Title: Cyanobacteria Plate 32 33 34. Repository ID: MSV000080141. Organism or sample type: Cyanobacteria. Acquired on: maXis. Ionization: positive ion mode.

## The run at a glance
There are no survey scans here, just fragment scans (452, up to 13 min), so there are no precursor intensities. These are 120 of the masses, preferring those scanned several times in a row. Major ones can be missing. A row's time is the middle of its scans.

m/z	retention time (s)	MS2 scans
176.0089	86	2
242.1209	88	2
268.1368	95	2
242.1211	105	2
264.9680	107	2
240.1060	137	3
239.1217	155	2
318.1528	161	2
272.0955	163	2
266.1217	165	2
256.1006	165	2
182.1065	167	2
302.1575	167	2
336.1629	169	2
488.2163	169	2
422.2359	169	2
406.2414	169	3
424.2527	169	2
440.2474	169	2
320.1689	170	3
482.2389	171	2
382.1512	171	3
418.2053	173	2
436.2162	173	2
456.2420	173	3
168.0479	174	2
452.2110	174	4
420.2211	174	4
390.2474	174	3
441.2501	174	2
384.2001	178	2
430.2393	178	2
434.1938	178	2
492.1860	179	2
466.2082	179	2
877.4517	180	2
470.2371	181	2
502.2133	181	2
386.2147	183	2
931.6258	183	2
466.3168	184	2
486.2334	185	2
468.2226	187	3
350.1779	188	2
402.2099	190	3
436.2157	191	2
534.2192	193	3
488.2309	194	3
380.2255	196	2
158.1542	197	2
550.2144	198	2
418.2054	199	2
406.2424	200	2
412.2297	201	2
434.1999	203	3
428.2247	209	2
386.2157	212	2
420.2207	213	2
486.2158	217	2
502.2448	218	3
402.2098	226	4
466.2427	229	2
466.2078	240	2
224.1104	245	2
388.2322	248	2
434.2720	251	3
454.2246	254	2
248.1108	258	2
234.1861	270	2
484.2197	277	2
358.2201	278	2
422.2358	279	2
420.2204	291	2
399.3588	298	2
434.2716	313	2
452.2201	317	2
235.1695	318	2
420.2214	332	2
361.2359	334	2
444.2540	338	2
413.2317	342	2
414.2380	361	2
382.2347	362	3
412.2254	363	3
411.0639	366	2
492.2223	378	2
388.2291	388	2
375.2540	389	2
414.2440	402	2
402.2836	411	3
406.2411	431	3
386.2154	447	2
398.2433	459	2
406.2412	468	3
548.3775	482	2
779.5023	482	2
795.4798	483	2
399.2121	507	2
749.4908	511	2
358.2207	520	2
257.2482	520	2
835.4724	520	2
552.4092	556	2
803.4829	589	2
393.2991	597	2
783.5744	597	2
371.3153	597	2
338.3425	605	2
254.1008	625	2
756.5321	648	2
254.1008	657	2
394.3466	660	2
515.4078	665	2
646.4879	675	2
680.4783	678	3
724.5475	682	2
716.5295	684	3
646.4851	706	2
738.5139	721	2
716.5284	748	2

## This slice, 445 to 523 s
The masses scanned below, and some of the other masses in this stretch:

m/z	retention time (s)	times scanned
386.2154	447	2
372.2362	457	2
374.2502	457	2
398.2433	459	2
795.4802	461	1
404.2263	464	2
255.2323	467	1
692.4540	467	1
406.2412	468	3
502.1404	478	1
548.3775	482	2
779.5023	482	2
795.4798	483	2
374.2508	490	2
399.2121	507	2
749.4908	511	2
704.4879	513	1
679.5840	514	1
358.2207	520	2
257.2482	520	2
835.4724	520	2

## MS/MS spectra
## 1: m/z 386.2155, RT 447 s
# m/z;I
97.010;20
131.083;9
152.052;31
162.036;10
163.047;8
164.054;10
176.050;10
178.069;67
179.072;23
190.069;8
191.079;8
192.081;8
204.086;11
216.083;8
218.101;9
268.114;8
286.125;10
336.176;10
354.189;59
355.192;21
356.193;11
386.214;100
Precursor loses CH4O to 354.189. No confident formula. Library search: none.

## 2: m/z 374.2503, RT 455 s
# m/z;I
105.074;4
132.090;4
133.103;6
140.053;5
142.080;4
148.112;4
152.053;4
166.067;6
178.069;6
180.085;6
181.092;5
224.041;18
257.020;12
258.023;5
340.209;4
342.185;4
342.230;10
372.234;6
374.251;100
Ion formula probably C23H36NOS+.

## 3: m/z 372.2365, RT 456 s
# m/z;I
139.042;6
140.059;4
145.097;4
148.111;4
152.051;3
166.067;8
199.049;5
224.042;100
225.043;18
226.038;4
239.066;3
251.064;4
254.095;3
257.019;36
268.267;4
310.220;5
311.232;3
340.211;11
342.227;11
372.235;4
Precursor loses CH2O to 342.227, CH4O to 340.211. No confident formula. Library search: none.

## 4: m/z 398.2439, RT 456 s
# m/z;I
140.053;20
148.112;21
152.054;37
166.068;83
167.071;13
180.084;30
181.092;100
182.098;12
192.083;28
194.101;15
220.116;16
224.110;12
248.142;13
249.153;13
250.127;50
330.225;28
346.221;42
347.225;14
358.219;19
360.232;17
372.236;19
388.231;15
Small ions: 148.112 C10H14N+. No confident formula. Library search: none.

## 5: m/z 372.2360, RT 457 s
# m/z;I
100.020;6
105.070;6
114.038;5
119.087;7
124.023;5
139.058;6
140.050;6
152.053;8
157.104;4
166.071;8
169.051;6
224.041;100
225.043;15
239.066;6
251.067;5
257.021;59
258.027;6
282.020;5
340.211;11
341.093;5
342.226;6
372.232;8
Precursor loses CH4O to 340.211. Small ions: 105.070 C8H9+. No confident formula. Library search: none.

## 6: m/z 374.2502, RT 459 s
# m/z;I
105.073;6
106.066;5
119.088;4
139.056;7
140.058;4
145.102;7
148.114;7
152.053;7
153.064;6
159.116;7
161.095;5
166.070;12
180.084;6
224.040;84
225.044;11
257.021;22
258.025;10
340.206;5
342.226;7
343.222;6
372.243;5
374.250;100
Ion formula C23H36NOS+; adduct and structure open.

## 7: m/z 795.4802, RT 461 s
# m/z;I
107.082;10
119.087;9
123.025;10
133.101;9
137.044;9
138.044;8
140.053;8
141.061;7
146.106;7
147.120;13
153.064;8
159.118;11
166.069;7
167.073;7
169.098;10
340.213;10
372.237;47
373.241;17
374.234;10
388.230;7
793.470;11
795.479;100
Small ions: 159.118 C12H15+, 133.101 C10H13+. No confident formula. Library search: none.

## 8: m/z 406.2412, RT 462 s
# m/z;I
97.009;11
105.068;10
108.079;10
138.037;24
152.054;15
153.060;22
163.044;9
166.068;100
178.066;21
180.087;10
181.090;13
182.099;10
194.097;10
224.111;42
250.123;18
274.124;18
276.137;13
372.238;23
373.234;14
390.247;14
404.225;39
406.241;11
Ion formula probably C23H36NO3S+. (p = 0.58).
Peak formulas, by exact mass: m/z 406.241 precursor; m/z 274.124 C16H20NOS+; m/z 224.111 C12H18NOS+; m/z 182.099 C10H16NS+; m/z 181.090 C7H17O3S+; m/z 138.037 C7H8NS+

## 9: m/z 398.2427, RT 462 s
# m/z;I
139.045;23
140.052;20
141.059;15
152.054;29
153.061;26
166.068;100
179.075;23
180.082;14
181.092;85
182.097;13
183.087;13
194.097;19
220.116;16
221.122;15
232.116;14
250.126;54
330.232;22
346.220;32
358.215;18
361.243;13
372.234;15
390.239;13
No confident formula. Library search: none.

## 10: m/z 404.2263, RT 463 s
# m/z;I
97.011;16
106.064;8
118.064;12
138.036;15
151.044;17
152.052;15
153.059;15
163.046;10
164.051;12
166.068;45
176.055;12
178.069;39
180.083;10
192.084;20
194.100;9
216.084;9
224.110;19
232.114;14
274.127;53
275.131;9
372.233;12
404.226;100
Ion formula probably C23H34NO3S+. (p = 0.58).
Peak formulas, by exact mass: m/z 404.226 precursor; m/z 274.127 C16H20NOS+; m/z 232.114 C14H18NS+; m/z 224.110 C12H18NOS+; m/z 216.084 C13H14NS+; m/z 194.100 C11H16NS+; m/z 192.084 C11H14NS+; m/z 180.083 C10H14NS+; m/z 163.046 C9H9NS+•; m/z 151.044 C8H9NS+•; m/z 138.036 C7H8NS+; m/z 118.064 C8H8N+; m/z 106.064 C7H8N+; m/z 97.011 C5H5S+

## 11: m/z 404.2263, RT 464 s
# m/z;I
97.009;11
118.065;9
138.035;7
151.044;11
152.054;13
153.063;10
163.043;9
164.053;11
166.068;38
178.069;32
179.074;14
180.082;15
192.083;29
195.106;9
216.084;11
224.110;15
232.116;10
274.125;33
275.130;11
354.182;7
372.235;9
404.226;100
Ion formula probably C23H34NO3S+. (p = 0.58).
Peak formulas, by exact mass: m/z 404.226 precursor; m/z 274.125 C16H20NOS+; m/z 232.116 C14H18NS+; m/z 224.110 C12H18NOS+; m/z 216.084 C13H14NS+; m/z 195.106 C11H17NS+•; m/z 192.083 C11H14NS+; m/z 164.053 C9H10NS+; m/z 163.043 C6H11O3S+; m/z 151.044 C8H9NS+•; m/z 118.065 C8H8N+

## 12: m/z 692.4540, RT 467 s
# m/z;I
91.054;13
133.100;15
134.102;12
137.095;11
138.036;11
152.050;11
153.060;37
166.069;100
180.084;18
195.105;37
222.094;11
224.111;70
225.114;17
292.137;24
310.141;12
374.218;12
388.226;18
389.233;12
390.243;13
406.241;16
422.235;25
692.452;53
Small ions: 91.054 C7H7+. No confident formula. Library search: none.

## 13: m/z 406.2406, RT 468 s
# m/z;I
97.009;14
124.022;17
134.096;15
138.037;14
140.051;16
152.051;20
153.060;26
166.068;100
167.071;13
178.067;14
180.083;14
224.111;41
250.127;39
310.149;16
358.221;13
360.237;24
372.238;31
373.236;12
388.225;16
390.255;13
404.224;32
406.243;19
Ion formula probably C23H36NO3S+. This scan alone may not settle the call. (p = 0.80).
Peak formulas, by exact mass: m/z 406.243 precursor; m/z 360.237 C22H34NOS+ (loss of CH2O2); m/z 358.221 C22H32NOS+ (loss of CH4O2); m/z 250.127 C14H20NOS+; m/z 224.111 C12H18NOS+; m/z 180.083 C10H14NS+; m/z 138.037 C7H8NS+; m/z 134.096 C9H12N+; m/z 124.022 C6H6NS+

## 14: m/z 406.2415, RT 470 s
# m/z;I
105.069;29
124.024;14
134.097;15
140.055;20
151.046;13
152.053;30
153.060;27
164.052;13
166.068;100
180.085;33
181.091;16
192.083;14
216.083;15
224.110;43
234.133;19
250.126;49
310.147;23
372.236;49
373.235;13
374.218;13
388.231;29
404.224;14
Ion formula probably C23H36NO3S+. (p = 0.82).
Peak formulas, by exact mass: m/z 388.231 C23H34NO2S+ (loss of H2O); m/z 310.147 C16H24NO3S+ (loss of C7H12); m/z 250.126 C14H20NOS+; m/z 224.110 C12H18NOS+; m/z 216.083 C13H14NS+; m/z 192.083 C11H14NS+; m/z 181.091 C10H15NS+•; m/z 180.085 C10H14NS+; m/z 164.052 C9H10NS+; m/z 151.046 C8H9NS+•; m/z 134.097 C9H12N+; m/z 105.069 C8H9+

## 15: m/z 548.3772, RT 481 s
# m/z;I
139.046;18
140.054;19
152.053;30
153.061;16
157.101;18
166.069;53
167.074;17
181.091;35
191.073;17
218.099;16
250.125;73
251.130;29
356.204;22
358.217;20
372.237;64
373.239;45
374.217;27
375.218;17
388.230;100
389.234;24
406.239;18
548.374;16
Small ions: 157.101 C12H13+. No confident formula. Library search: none.

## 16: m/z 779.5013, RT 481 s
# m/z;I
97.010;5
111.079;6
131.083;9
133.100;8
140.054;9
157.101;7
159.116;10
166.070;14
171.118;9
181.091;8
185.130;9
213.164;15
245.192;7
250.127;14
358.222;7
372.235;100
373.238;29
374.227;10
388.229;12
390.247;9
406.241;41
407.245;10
Small ions: 171.118 C13H15+, 159.116 C12H15+, 157.101 C12H13+. No confident formula. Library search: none.

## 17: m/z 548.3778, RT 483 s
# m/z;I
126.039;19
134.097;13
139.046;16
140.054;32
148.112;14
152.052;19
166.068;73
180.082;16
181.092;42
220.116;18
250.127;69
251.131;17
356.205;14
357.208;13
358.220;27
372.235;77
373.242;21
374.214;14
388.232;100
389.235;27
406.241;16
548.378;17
Small ions: 148.112 C10H14N+, 134.097 C9H12N+. No confident formula. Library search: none.

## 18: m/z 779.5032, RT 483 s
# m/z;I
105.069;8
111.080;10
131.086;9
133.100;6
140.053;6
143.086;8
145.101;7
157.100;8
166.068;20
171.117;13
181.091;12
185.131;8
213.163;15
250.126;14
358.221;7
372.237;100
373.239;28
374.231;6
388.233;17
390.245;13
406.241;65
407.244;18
Small ions: 171.117 C13H15+, 145.101 C11H13+, 143.086 C11H11+, 131.086 C10H11+, 105.069 C8H9+. No confident formula. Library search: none.

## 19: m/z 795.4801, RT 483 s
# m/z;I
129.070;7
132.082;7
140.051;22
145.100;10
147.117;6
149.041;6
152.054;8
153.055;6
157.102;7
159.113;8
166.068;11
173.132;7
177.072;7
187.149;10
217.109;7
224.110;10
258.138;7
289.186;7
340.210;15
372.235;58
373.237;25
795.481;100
Small ions: 157.102 C12H13+, 147.117 C11H15+, 129.070 C10H9+. No confident formula. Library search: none.

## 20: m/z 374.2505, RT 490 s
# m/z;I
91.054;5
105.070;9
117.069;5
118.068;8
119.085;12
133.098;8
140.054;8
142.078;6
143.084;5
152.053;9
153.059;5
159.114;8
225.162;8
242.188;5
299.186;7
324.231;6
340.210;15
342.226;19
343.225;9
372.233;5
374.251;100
[M+H]+ of C23H35NOS, probably Curacin A, C=CCC(CCC(C)=CC=CCCC=CC1CSC(C2CC2C)=N1)OC. (p = 0.71). Likely class: Fatty Acyls.
Chance of each structure for C23H35NOS [M+H]+: Curacin A, C=CCC(CCC(C)=CC=CCCC=CC1CSC(C2CC2C)=N1)OC, p=71%; something else, p=29%
Peak formulas, by exact mass: m/z 374.251 precursor; m/z 342.226 C22H32NS+ (loss of CH4O); m/z 340.210 C22H30NS+; m/z 324.231 C22H30NO+; m/z 225.162 C17H21+; m/z 142.078 C11H10+•; m/z 119.085 C9H11+; m/z 118.068 C5H12NS+; m/z 117.069 C9H9+; m/z 105.070 C8H9+; m/z 91.054 C7H7+

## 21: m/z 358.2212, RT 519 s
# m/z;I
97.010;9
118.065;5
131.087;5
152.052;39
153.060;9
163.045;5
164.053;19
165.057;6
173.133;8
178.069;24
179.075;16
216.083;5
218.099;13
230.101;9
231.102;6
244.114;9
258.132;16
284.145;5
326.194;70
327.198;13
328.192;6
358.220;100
Likely formula C22H31NOS ([M+H]+, ion C22H32NOS+). (p = 0.79).
Chance of each structure for C22H31NOS [M+H]+: C=CCC(CCC=CC=CCCC=Cc1csc(C2CC2C)n1)OC (in silico), p=11%; C=CCC(O)CCC(C)=CC=CCCC=Cc1csc(C2CC2C)n1, p=10%; something else, p=79%
Peak formulas, by exact mass: m/z 358.220 precursor; m/z 326.194 C21H28NS+ (loss of CH4O); m/z 284.145 C18H22NS+ (loss of C4H10O); m/z 258.132 C16H20NS+; m/z 244.114 C15H18NS+; m/z 230.101 C14H16NS+; m/z 218.099 C13H16NS+; m/z 216.083 C13H14NS+; m/z 173.133 C13H17+; m/z 164.053 C9H10NS+; m/z 118.065 C8H8N+; m/z 97.010 C5H5S+

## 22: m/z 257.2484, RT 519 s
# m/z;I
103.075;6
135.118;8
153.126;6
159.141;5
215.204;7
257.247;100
Likely formula C16H32O2 ([M+H]+, ion C16H33O2+).

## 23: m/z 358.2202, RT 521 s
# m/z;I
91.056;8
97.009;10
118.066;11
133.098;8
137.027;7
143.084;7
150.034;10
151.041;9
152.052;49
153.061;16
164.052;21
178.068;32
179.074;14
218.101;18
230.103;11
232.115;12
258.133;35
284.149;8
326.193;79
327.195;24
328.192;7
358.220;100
Likely formula C22H31NOS ([M+H]+, ion C22H32NOS+). (p = 0.78).
Chance of each structure for C22H31NOS [M+H]+: C=CCC(CCC=CC=CCCC=Cc1csc(C2CC2C)n1)OC (in silico), p=11%; C=CCC(O)CCC(C)=CC=CCCC=Cc1csc(C2CC2C)n1, p=10%; something else, p=79%
Peak formulas, by exact mass: m/z 358.220 precursor; m/z 326.193 C21H28NS+ (loss of CH4O); m/z 284.149 C18H22NS+ (loss of C4H10O); m/z 232.115 C14H18NS+; m/z 218.101 C13H16NS+; m/z 164.052 C9H10NS+; m/z 118.066 C8H8N+

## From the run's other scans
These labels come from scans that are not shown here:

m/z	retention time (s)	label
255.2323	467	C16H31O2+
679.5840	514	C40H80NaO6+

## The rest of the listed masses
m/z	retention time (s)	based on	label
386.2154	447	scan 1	unlabelled
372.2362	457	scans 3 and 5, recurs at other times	unlabelled (perhaps background, or a peak's tail)
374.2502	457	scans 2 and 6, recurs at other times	tentatively C23H36NOS+ (perhaps background, or a peak's tail)
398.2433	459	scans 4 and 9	unlabelled
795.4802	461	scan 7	unlabelled
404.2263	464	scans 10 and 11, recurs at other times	tentatively C23H34NO3S+ (perhaps background, or a peak's tail)
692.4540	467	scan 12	unlabelled
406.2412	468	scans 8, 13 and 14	tentatively C23H36NO3S+
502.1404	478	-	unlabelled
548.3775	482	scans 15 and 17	unlabelled
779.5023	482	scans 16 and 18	unlabelled
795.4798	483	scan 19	unlabelled
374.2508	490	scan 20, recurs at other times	likely Curacin A, C23H35NOS [M+H]+ (perhaps background, or a peak's tail)
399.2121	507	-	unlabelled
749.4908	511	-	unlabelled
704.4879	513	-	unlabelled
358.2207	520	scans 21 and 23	probably C22H31NOS [M+H]+
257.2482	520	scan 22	probably C16H32O2 [M+H]+
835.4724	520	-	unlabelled